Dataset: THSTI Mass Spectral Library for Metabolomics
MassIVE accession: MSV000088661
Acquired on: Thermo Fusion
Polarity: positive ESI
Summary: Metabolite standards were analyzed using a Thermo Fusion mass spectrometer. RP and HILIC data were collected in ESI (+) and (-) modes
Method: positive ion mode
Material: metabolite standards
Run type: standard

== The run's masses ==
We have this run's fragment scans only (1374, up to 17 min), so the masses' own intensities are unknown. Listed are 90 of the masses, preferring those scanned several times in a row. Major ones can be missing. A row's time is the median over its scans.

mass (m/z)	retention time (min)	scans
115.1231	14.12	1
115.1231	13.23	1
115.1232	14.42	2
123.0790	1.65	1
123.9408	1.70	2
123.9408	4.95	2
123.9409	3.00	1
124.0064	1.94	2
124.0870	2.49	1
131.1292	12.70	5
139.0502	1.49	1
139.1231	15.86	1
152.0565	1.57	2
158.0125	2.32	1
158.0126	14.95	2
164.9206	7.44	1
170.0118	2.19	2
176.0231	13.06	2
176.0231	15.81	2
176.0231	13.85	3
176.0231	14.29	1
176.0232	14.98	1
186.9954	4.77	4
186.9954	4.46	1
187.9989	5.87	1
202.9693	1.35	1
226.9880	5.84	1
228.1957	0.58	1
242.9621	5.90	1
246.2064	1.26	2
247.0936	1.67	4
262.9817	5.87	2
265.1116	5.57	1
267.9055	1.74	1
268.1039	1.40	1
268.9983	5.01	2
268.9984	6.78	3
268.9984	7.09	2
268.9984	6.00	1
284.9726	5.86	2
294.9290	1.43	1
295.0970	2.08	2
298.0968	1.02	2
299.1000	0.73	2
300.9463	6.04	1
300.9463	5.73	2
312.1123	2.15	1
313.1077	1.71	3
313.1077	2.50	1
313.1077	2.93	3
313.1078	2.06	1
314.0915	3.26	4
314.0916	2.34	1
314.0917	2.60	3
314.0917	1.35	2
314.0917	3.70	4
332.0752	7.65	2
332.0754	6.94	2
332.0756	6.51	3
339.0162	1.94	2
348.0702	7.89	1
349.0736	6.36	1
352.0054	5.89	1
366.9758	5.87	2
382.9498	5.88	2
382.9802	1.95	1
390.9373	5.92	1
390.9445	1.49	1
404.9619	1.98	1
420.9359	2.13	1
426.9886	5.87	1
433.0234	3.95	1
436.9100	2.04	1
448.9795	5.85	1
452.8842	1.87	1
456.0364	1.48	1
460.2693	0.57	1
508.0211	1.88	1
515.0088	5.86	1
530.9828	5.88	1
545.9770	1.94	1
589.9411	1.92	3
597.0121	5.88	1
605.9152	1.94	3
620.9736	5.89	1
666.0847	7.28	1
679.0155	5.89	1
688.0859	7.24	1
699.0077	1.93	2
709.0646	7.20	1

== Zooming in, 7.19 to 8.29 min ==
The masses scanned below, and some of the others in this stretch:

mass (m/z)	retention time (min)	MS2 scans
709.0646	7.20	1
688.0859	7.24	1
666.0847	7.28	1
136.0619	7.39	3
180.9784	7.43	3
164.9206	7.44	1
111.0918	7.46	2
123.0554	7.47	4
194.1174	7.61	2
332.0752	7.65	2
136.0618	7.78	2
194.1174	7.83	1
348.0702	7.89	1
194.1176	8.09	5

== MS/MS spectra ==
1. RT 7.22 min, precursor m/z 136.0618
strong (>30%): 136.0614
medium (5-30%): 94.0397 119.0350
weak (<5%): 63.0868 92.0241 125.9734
Ion formula C5H6N5+; adduct and structure open.
Assigned peaks:
  136.0614 precursor
  119.0350 C5H3N4+ (loss of NH3)
  94.0397 C4H4N3+ (loss of CH2N2)
  92.0241 C4H2N3+ (loss of CH4N2)

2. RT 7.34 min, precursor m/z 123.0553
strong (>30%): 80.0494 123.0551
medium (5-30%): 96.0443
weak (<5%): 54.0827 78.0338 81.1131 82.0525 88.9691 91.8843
[M+H]+ of C6H6N2O, probably Nicotinamide, NC(=O)c1cccnc1.
Assigned peaks:
  123.0551 precursor
  96.0443 C5H6NO+ (loss of HCN)
  80.0494 C5H6N+ (loss of HNCO)
  78.0338 C5H4N+ (loss of CH3NO)
Ranked candidates for C6H6N2O [M+H]+:
  0.88 Nicotinamide, NC(=O)c1cccnc1
  0.12 something else

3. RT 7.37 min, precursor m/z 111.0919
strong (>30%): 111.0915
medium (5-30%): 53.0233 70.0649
Ion formula C6H11N2+; adduct and structure open. A better scan would help confirm this.
Assigned peaks:
  111.0915 precursor
  70.0649 C4H8N+ (loss of C2H3N)

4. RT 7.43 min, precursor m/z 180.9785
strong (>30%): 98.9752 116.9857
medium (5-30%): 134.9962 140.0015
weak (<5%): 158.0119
Likely inorganic or metal-containing ion.

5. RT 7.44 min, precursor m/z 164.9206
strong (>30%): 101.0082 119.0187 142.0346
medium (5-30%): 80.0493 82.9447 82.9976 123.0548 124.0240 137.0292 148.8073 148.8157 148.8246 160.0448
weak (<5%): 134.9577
Unknown.

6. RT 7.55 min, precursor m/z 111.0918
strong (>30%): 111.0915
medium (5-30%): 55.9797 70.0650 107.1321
Ion formula C6H11N2+; adduct and structure open.
Assigned peaks:
  111.0915 precursor
  70.0650 C4H8N+ (loss of C2H3N)

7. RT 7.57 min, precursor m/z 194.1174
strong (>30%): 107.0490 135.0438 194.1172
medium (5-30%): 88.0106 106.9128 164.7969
Ion formula C11H16NO2+; adduct and structure open.
Assigned peaks:
  194.1172 precursor
  135.0438 C8H7O2+ (loss of C3H9N)
  107.0490 C7H7O+ (loss of C4H9NO)

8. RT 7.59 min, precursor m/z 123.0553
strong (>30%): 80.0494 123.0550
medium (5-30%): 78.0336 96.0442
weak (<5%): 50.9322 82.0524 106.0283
Ion formula C6H7N2O+; adduct and structure open.
Assigned peaks:
  123.0550 precursor
  106.0283 C6H4NO+ (loss of NH3)
  96.0442 C5H6NO+ (loss of HCN)
  80.0494 C5H6N+ (loss of HNCO)
  78.0336 C5H4N+ (loss of CH3NO)

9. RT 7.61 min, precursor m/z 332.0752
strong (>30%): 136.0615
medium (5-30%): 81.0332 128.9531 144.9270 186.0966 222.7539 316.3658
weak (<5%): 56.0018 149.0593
Likely Deoxyadenosine monophosphate, Nc1ncnc2c1ncn2C1CC(O)C(COP(=O)(O)O)O1 or a close isomer (C10H14N5O6P, [M+H]+).
Assigned peaks:
  136.0615 C5H6N5+
  81.0332 C5H5O+
Ranked candidates for C10H14N5O6P [M+H]+:
  0.36 Deoxyadenosine monophosphate, Nc1ncnc2c1ncn2C1CC(O)C(COP(=O)(O)O)O1
  0.64 something else

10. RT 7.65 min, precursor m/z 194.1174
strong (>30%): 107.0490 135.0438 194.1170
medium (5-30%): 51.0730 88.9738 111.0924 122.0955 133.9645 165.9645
Ion formula C11H16NO2+; adduct and structure open.
Assigned peaks:
  194.1170 precursor
  135.0438 C8H7O2+ (loss of C3H9N)
  122.0955 C8H12N+ (loss of C3H4O2)
  107.0490 C7H7O+ (loss of C4H9NO)

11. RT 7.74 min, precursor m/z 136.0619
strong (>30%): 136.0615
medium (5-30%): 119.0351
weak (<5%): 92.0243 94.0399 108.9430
Ion formula C5H6N5+; adduct and structure open. Possibly formed in the source.
Assigned peaks:
  136.0615 precursor
  119.0351 C5H3N4+ (loss of NH3)
  94.0399 C4H4N3+ (loss of CH2N2)
  92.0243 C4H2N3+ (loss of CH4N2)

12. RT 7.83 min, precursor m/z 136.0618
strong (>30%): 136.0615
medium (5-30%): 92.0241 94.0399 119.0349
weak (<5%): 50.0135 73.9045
Ion formula C5H6N5+; adduct and structure open.
Assigned peaks:
  136.0615 precursor
  119.0349 C5H3N4+ (loss of NH3)
  94.0399 C4H4N3+ (loss of CH2N2)
  92.0241 C4H2N3+ (loss of CH4N2)

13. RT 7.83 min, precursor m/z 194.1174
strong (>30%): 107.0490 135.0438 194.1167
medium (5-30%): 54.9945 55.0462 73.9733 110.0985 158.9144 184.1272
Ion formula C11H16NO2+; adduct and structure open.
Assigned peaks:
  194.1167 precursor
  135.0438 C8H7O2+ (loss of C3H9N)
  107.0490 C7H7O+ (loss of C4H9NO)

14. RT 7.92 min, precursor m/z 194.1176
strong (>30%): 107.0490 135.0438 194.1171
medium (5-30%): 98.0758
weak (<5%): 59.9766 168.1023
Ion formula C11H16NO2+; adduct and structure open.
Assigned peaks:
  194.1171 precursor
  168.1023 C9H14NO2+ (loss of C2H2)
  135.0438 C8H7O2+ (loss of C3H9N)
  107.0490 C7H7O+ (loss of C4H9NO)

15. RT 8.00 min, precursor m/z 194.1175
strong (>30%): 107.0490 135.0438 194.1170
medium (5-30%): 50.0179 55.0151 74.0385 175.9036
Ion formula C11H16NO2+; adduct and structure open.
Assigned peaks:
  194.1170 precursor
  135.0438 C8H7O2+ (loss of C3H9N)
  107.0490 C7H7O+ (loss of C4H9NO)

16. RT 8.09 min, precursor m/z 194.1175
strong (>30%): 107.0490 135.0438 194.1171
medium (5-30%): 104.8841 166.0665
Ion formula C11H16NO2+; adduct and structure open.
Assigned peaks:
  194.1171 precursor
  135.0438 C8H7O2+ (loss of C3H9N)
  107.0490 C7H7O+ (loss of C4H9NO)

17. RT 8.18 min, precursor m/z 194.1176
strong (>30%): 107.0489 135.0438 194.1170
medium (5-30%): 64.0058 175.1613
Ion formula C11H16NO2+; adduct and structure open.
Assigned peaks:
  194.1170 precursor
  135.0438 C8H7O2+ (loss of C3H9N)
  107.0489 C7H7O+ (loss of C4H9NO)

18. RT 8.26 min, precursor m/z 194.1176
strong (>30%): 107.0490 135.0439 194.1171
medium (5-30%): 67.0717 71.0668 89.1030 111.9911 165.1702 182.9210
Ion formula C11H16NO2+; adduct and structure open.
Assigned peaks:
  194.1171 precursor
  135.0439 C8H7O2+ (loss of C3H9N)
  107.0490 C7H7O+ (loss of C4H9NO)

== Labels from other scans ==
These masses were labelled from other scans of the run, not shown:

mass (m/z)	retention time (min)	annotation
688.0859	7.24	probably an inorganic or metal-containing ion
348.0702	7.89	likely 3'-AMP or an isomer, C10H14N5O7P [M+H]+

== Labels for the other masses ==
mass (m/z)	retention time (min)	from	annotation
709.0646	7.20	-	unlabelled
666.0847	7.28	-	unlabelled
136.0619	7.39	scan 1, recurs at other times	C5H6N5+ (perhaps background, or a peak's tail)
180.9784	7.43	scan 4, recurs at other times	probably an inorganic or metal-containing ion (perhaps background, or a peak's tail)
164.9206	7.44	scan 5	unlabelled
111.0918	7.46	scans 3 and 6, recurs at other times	probably C6H11N2+ (perhaps background, or a peak's tail)
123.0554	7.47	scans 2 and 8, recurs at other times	likely Nicotinamide, C6H6N2O [M+H]+ (perhaps background, or a peak's tail)
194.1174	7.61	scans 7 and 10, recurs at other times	C11H16NO2+ (perhaps background, or a peak's tail)
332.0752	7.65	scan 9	likely Deoxyadenosine monophosphate or an isomer, C10H14N5O6P [M+H]+
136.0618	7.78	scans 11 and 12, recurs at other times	C5H6N5+ (perhaps background, or a peak's tail)
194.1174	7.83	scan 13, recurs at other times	C11H16NO2+ (perhaps background, or a peak's tail)
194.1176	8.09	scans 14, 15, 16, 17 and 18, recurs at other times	C11H16NO2+ (perhaps background, or a peak's tail)